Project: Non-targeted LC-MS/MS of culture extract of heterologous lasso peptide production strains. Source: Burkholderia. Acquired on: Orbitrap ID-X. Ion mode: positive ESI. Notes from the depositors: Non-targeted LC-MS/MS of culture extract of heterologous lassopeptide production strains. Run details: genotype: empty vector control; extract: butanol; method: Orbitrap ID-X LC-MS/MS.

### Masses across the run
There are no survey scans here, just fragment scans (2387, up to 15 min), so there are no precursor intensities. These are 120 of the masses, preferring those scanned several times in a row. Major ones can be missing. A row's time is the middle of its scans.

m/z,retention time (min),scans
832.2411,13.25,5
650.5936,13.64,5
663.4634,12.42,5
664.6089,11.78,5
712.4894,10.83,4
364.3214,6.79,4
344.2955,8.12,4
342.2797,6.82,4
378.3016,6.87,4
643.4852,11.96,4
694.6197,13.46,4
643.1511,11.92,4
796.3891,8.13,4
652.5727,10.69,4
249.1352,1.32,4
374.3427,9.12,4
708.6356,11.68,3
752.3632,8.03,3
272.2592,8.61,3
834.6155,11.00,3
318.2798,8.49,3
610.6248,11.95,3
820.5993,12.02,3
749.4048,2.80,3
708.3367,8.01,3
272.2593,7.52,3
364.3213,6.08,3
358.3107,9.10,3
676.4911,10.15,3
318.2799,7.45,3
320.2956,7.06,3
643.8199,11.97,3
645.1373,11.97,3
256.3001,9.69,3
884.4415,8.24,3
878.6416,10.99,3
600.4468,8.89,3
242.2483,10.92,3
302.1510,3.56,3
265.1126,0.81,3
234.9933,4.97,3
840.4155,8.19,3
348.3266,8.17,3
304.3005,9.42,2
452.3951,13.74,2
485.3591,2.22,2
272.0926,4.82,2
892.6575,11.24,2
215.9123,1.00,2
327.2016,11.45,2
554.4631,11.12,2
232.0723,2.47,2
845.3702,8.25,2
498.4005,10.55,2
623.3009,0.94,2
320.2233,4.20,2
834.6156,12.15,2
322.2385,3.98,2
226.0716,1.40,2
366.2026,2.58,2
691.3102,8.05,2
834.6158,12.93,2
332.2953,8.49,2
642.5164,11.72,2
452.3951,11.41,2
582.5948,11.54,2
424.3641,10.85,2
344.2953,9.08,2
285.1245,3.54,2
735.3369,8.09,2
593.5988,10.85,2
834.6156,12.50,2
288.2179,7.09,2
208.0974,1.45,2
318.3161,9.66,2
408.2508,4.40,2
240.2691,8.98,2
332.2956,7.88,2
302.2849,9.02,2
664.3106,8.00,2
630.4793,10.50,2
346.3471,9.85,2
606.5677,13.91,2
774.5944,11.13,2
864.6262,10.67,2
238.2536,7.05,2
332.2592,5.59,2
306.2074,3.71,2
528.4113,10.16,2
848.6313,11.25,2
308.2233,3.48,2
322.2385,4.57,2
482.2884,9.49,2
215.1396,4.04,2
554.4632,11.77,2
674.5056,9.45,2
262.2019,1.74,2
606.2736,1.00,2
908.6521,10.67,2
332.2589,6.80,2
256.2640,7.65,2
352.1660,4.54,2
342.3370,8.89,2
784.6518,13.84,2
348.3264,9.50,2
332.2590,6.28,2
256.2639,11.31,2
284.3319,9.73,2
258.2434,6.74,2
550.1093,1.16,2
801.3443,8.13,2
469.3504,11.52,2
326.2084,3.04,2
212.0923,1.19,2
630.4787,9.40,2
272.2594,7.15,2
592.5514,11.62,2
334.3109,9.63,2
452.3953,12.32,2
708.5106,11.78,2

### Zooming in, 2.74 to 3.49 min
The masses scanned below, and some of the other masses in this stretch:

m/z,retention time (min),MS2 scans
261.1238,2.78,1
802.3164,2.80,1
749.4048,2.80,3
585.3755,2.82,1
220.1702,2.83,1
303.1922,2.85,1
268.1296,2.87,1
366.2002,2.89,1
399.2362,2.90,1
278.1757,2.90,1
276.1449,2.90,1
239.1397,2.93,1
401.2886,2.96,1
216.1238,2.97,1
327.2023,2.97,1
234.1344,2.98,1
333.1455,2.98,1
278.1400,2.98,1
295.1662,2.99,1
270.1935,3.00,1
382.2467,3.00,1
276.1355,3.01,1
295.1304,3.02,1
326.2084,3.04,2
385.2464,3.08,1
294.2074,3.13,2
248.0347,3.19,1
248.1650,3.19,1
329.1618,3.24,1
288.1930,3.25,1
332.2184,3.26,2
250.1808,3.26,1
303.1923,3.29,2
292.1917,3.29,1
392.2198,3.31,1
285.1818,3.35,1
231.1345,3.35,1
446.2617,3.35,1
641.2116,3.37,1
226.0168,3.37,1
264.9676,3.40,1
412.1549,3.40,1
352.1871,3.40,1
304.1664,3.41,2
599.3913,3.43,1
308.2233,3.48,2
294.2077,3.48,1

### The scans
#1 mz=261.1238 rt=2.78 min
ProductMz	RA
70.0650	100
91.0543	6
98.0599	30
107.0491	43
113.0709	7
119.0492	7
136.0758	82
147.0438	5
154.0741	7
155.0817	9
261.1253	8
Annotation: cyclo(tyrosyl-prolyl), C14H16N2O3, [M+H]+, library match (level 2). SMILES C1CCC2C(O)=NC(Cc3ccc(O)cc3)C(=O)N12. Class: Carboxylic acids and derivatives.

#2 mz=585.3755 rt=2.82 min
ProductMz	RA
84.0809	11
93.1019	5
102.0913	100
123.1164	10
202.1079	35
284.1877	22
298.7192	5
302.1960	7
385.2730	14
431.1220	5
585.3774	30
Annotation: Best ion formula, uncertain: C30H53N2O9+.
Possible structures for C30H52N2O9 [M+H]+ (probability): CC1(C)CC(OC(=O)CCC(=O)OC2CC(C)(C)N(CCOC(=O)CCC(=O)O)C(C)(C)C2)CC(C)(C)N1CCO (in silico), p=10% | none of these, p=90%

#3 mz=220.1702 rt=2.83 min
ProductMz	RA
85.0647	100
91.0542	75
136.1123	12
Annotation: The ion is C14H22NO+. Likely class: Benzene and substituted derivatives.
Possible structures (probability): CC(=O)CCC[N+](C)(C)Cc1ccccc1 as [M]+ (in silico), p=14% | 5-[benzyl(ethyl)amino]pentan-2-one, CCN(CCCC(C)=O)Cc1ccccc1 as [M+H]+, p=12% | none of these, p=74%

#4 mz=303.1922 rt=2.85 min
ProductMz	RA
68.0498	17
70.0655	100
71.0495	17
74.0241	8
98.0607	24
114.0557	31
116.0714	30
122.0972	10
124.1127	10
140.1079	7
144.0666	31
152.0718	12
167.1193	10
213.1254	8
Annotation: Best ion formula, uncertain: C14H27N2O5+.

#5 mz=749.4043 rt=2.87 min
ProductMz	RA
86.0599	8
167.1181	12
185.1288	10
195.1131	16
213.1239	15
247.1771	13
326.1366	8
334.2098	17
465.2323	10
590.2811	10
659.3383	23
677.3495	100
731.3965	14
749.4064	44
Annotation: Low-mass fragments fit 167.1181 C9H15N2O+, 86.0599 C4H8NO+.

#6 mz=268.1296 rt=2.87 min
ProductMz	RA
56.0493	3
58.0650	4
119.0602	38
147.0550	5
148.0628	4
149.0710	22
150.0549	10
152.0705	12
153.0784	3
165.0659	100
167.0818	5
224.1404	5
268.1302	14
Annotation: Best ion formula, uncertain: C12H18N3O4+.

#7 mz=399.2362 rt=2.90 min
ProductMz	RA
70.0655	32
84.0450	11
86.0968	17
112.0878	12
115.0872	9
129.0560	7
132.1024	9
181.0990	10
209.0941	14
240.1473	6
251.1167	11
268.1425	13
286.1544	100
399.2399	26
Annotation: Tentatively Pyroglutamylisoleucylarginine, CCC(C)C(NC(=O)C1CCC(=O)N1)C(=O)NC(CCCN=C(N)N)C(=O)O or a related isomer (C17H30N6O5, [M+H]+).

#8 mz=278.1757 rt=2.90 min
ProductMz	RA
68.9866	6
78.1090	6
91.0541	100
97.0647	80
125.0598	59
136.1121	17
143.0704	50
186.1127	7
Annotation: The ion is C16H24NO3+. Likely class: Benzene and substituted derivatives.
Possible structures for C16H24NO3 [M]+ (probability): C[N+](C)(CCCC(=O)CCC(=O)O)Cc1ccccc1 (in silico), p=14% | none of these, p=86%

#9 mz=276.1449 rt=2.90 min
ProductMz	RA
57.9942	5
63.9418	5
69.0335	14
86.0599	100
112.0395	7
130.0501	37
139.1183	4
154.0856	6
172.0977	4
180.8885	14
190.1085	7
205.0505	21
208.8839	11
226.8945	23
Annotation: Low-mass fragments fit 130.0501 C5H8NO3+, 112.0395 C5H6NO2+, 86.0599 C4H8NO+, 69.0335 C4H5O+.

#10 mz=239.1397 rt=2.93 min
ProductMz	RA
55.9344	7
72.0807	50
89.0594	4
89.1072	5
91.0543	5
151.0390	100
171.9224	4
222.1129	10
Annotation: Likely formula C12H18N2O3 ([M+H]+, ion C12H19N2O3+).
Possible structures for C12H18N2O3 [M+H]+ (probability): COc1cc(C(=O)NCCCCN)ccc1O (in silico), p=21% | none of these, p=79%

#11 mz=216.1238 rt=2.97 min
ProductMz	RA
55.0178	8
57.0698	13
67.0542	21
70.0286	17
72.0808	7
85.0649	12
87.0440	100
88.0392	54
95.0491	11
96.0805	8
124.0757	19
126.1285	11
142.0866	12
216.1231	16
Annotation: Best ion formula, uncertain: C10H18NO4+.
Possible structures for C10H19NO5 [M+H-H2O]+ (probability): Methyl pantothenate, COC(=O)CCNC(=O)C(O)C(C)(C)CO, p=26% | Hopantenic acid, CC(C)(CO)C(O)C(=O)NCCCC(=O)O, p=6% | none of these, p=68%

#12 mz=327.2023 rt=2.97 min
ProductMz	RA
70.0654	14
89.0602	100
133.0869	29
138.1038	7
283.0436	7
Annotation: Low-mass fragments fit 89.0602 C4H9O2+, 70.0654 C4H8N+.

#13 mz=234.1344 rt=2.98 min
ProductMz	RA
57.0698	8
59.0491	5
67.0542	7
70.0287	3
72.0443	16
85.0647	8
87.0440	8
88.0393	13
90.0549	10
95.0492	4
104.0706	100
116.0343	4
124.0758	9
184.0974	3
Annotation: Tentatively Methyl pantothenate, COC(=O)CCNC(=O)C(O)C(C)(C)CO (C10H19NO5, [M+H]+). Likely class: Carboxylic acids and derivatives.
Possible structures for C10H19NO5 [M+H]+ (probability): Methyl pantothenate, COC(=O)CCNC(=O)C(O)C(C)(C)CO, p=64% | none of these, p=36%

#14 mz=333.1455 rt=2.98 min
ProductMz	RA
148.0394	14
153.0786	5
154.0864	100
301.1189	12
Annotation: Likely formula C17H20N2O5 ([M+H]+, ion C17H21N2O5+).

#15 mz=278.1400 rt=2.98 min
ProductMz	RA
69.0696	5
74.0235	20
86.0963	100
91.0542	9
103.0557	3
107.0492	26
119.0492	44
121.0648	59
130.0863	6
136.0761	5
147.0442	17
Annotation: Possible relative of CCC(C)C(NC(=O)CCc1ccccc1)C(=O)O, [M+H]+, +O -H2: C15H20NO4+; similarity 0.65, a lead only. Formula candidates: C15H20NO4+ 0.56. Low-mass fragments fit 121.0648 C8H9O+, 107.0492 C7H7O+, 91.0542 C7H7+, 86.0963 C5H12N+, 74.0235 C2H4NO2+.

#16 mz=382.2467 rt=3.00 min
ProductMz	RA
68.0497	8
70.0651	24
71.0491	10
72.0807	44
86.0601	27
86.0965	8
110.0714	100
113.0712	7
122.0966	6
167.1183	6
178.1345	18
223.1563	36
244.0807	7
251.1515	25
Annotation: Likely formula C18H31N5O4 ([M+H]+, ion C18H32N5O4+). Likely class: Polypeptides.
Possible structures for C18H31N5O4 [M+H]+ (probability): CC(C)CC(NC(=O)C(CC(C)C)NC(=O)C(N)Cc1cnc[nH]1)C(=O)O, p=16% | CCC(C)C(NC(=O)C(CC(C)C)NC(=O)C(N)Cc1cnc[nH]1)C(=O)O, p=8% | CCC(C)C(NC(=O)C(NC(=O)C(N)Cc1cnc[nH]1)C(C)CC)C(=O)O, p=8% | CCC(C)C(NC(=O)C(N)Cc1cnc[nH]1)C(=O)NC(CC(C)C)C(=O)O, p=6% | none of these, p=62%

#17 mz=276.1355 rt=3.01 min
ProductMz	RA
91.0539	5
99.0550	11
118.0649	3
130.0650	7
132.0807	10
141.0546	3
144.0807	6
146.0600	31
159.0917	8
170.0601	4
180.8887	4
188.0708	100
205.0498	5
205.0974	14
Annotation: Tentatively Alanyl-tryptophan, CC(N)C(=O)NC(Cc1c[nH]c2ccccc12)C(=O)O or a related isomer (C14H17N3O3, [M+H]+). Likely class: Carboxylic acids and derivatives.

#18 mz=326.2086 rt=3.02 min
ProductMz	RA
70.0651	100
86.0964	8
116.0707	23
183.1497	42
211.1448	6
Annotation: Likely formula C16H27N3O4 ([M+H]+, ion C16H28N3O4+).
Possible structures for C16H27N3O4 [M+H]+ (probability): Pro-Ile-Pro, CCC(C)C(NC(=O)C1CCCN1)C(=O)N1CCCC1C(=O)O, p=15% | Ile-Pro-Pro, CCC(C)C(N)C(=O)N1CCCC1C(=O)N1CCCC1C(=O)O, p=8% | Pro-Leu-Pro, CC(C)CC(NC(=O)C1CCCN1)C(=O)N1CCCC1C(=O)O, p=7% | none of these, p=70%

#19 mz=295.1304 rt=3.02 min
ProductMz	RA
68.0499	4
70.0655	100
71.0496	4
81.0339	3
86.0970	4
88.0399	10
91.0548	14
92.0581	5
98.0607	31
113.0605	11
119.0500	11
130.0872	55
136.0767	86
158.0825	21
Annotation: Low-mass fragments fit 91.0548 C7H7+, 88.0399 C3H6NO2+, 70.0655 C4H8N+.

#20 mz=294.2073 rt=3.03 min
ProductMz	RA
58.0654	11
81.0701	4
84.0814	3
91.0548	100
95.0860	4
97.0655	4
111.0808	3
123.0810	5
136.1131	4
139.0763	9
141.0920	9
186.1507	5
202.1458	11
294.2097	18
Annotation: Best ion formula, uncertain: C17H28NO3+.

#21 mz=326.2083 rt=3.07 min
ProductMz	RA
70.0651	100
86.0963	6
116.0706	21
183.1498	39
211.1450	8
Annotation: Likely formula C16H27N3O4 ([M+H]+, ion C16H28N3O4+).
Possible structures for C16H27N3O4 [M+H]+ (probability): Pro-Ile-Pro, CCC(C)C(NC(=O)C1CCCN1)C(=O)N1CCCC1C(=O)O, p=15% | Ile-Pro-Pro, CCC(C)C(N)C(=O)N1CCCC1C(=O)N1CCCC1C(=O)O, p=8% | Pro-Leu-Pro, CC(C)CC(NC(=O)C1CCCN1)C(=O)N1CCCC1C(=O)O, p=7% | none of these, p=70%

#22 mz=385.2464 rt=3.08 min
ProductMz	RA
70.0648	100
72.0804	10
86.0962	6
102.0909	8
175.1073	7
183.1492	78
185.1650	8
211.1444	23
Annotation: Likely formula C18H32N4O5 ([M+H]+, ion C18H33N4O5+). Likely class: Polypeptides.
Possible structures for C18H32N4O5 [M+H]+ (probability): CCC(C)C(NC(=O)C1CCCN1)C(=O)NC(C(=O)NCC(=O)O)C(C)C (in silico), p=14% | CC(C)CC(NC(=O)C1CCCN1)C(=O)NC(C(=O)NCC(=O)O)C(C)C (in silico), p=7% | none of these, p=79%

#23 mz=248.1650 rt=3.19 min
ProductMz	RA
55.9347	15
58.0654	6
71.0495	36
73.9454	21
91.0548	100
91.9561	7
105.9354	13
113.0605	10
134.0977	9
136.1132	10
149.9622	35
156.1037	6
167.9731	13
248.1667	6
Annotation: Low-mass fragments fit 91.0548 C7H7+, 71.0495 C4H7O+, 58.0654 C3H8N+.

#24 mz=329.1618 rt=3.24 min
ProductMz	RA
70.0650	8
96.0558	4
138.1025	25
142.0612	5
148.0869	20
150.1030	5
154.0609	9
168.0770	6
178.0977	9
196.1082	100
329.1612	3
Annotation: Formula candidates: C17H21N4O3+ 0.86. Top candidate: [M+H]+ of C17H20N4O3. Low-mass fragments fit 168.0770 C7H10N3O2+, 154.0609 C6H8N3O2+, 148.0869 C8H10N3+, 138.1025 C7H12N3+, 70.0650 C4H8N+.

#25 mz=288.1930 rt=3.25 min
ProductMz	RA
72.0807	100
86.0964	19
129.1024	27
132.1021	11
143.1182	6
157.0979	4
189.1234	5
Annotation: Likely formula C13H25N3O4 ([M+H]+, ion C13H26N3O4+). Likely class: Polypeptides.
Possible structures for C13H25N3O4 [M+H]+ (probability): Val-Gly-Ile, CCC(C)C(NC(=O)CNC(=O)C(N)C(C)C)C(=O)O, p=36% | Val-Gly-Leu, CC(C)CC(NC(=O)CNC(=O)C(N)C(C)C)C(=O)O, p=9% | none of these, p=55%

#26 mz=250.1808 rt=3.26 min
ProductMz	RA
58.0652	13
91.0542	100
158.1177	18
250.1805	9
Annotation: Likely formula C15H24NO2 ([M]+, ion C15H24NO2+). Likely class: Benzene and substituted derivatives.
Possible structures for C15H24NO2 [M]+ (probability): C[N+](C)(CCCCCC(=O)O)Cc1ccccc1 (in silico), p=23% | none of these, p=77%

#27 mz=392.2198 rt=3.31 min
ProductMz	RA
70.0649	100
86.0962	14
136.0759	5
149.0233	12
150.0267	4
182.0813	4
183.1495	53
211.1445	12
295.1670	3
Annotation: Likely formula C20H29N3O5 ([M+H]+, ion C20H30N3O5+).
Possible structures for C20H29N3O5 [M+H]+ (probability): Pro-Ile-Tyr, CCC(C)C(NC(=O)C1CCCN1)C(=O)NC(Cc1ccc(O)cc1)C(=O)O, p=25% | Pro-Leu-Tyr, CC(C)CC(NC(=O)C1CCCN1)C(=O)NC(Cc1ccc(O)cc1)C(=O)O, p=6% | none of these, p=69%

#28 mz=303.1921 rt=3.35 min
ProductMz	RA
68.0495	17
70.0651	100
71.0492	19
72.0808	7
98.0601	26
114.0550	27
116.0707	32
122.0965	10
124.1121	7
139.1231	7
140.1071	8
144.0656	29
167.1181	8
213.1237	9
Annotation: Best ion formula, uncertain: C14H27N2O5+.

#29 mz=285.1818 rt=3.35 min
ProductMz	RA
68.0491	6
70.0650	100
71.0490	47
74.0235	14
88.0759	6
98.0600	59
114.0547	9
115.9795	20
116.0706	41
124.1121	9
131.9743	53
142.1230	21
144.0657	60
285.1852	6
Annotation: Likely formula C14H24N2O4 ([M+H]+, ion C14H25N2O4+). Likely class: Carboxylic acids and derivatives.

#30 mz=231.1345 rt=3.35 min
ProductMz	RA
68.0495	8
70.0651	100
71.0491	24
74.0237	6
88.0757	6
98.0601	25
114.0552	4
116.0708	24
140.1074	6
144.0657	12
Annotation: The ion is C10H19N2O4+.
Possible structures for C5H9NO2 [2M+H]+ (probability): norcoronamic acid, CC1CC1(N)C(=O)O, p=5% | Allylglycine, C=CCC(N)C(=O)O, p=4% | 2-amino-3-methylbut-3-enoic acid, C=C(C)C(N)C(=O)O, p=4% | 1-Aminocyclobutanecarboxylic acid, NC1(C(=O)O)CCC1, p=4% | none of these, p=83%

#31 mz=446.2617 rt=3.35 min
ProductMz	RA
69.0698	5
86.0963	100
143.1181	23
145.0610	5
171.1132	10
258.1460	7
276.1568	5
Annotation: Likely formula C19H35N5O7 ([M+H]+, ion C19H36N5O7+). Likely class: Polypeptides.

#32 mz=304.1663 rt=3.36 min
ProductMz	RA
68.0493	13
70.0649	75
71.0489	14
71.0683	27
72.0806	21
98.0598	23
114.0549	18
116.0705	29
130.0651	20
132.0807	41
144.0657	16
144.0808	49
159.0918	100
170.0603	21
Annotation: Likely formula C16H21N3O3 ([M+H]+, ion C16H22N3O3+). Likely class: Carboxylic acids and derivatives.
Possible structures for C16H21N3O3 [M+H]+ (probability): tryptophylvaline, CC(C)C(NC(=O)C(N)Cc1c[nH]c2ccccc12)C(=O)O, p=16% | CCCC(NC(=O)C(N)Cc1c[nH]c2ccccc12)C(=O)O (in silico), p=5% | COC(=O)C(C)(C)NC(=O)C(N)Cc1c[nH]c2ccccc12 (in silico), p=3% | none of these, p=76%

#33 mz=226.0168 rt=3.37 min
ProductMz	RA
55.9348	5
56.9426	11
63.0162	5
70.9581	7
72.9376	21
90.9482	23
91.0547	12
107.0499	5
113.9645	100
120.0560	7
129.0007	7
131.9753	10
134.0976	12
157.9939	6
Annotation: Formula candidates: C9H8NO4S+ 0.58. Top candidate: [M+H]+ of C9H7NO4S. Low-mass fragments fit 91.0547 C7H7+.

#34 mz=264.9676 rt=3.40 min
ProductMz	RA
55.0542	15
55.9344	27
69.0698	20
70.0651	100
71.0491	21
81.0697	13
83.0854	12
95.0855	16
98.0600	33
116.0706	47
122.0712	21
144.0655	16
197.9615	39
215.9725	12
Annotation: Best ion formula, uncertain: C7H9Cl3N2NaO+.

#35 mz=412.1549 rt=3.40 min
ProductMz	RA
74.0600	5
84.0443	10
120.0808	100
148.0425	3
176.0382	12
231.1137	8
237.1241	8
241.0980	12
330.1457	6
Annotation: Low-mass fragments fit 120.0808 C8H10N+, 84.0443 C4H6NO+.

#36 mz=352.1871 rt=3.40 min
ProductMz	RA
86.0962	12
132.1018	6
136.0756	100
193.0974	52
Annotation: Likely formula C17H25N3O5 ([M+H]+, ion C17H26N3O5+).
Possible structures for C17H25N3O5 [M+H]+ (probability): Gly-Tyr-Ile, CCC(C)C(NC(=O)C(Cc1ccc(O)cc1)NC(=O)CN)C(=O)O, p=11% | Gly-Tyr-Leu, CC(C)CC(NC(=O)C(Cc1ccc(O)cc1)NC(=O)CN)C(=O)O, p=10% | none of these, p=79%

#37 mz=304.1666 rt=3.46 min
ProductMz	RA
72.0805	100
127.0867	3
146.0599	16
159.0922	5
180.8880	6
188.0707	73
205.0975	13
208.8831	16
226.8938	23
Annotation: Formula C16H21N3O3, ion [M+H]+. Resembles Val-trp (NC(C(=O)NC(Cc1c[nH]c2ccccc12)C(=O)O)C(C)C) but not peak for peak; possibly an isomer. (Carboxylic acids and derivatives)

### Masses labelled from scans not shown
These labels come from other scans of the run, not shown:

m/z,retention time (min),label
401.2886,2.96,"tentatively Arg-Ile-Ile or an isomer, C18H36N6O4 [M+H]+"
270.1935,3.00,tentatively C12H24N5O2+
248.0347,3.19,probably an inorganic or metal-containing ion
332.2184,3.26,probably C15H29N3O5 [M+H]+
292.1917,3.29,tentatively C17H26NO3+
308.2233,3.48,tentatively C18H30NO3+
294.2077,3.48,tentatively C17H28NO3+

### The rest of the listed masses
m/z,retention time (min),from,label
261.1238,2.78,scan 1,"putatively cyclo(tyrosyl-prolyl), C14H16N2O3 [M+H]+"
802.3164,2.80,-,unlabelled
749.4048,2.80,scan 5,unlabelled
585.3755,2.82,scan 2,tentatively C30H53N2O9+
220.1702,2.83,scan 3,C14H22NO+
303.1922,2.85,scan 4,tentatively C14H27N2O5+
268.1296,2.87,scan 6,tentatively C12H18N3O4+
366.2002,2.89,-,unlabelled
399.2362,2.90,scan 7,"tentatively Pyroglutamylisoleucylarginine or an isomer, C17H30N6O5 [M+H]+"
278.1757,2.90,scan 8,C16H24NO3+
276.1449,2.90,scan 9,unlabelled
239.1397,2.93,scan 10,probably C12H18N2O3 [M+H]+
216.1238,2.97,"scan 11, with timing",probably [M+H-H2O]+ of the molecule that gives 234.1344 (tentatively Methyl pantothenate)
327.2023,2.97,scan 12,unlabelled
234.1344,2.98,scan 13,"tentatively Methyl pantothenate, C10H19NO5 [M+H]+"
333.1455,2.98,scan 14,probably C17H20N2O5 [M+H]+
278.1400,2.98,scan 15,unlabelled
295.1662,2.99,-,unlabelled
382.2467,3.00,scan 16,probably C18H31N5O4 [M+H]+
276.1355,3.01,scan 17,"tentatively Alanyl-tryptophan or an isomer, C14H17N3O3 [M+H]+"
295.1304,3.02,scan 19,unlabelled
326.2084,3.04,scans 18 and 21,probably C16H27N3O4 [M+H]+
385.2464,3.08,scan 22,probably C18H32N4O5 [M+H]+
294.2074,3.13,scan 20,tentatively C17H28NO3+
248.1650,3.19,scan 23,unlabelled
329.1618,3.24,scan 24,unlabelled
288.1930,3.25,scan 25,probably C13H25N3O4 [M+H]+
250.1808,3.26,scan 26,probably C15H24NO2 [M]+
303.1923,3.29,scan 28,tentatively C14H27N2O5+
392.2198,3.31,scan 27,probably C20H29N3O5 [M+H]+
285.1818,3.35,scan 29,probably C14H24N2O4 [M+H]+
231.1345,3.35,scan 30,C10H19N2O4+
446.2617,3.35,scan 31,probably C19H35N5O7 [M+H]+
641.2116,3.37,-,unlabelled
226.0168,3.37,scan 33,unlabelled
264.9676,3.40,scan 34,tentatively C7H9Cl3N2NaO+
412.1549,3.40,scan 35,unlabelled
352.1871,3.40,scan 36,probably C17H25N3O5 [M+H]+
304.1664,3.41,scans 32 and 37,"tentatively Val-trp or an isomer, C16H21N3O3 [M+H]+"
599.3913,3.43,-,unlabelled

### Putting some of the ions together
- At 2.98 min, 2 masses probably come from one molecule, tentatively Methyl pantothenate (C10H19NO5): 234.1344 [M+H]+ and 216.1238 [M+H-H2O]+.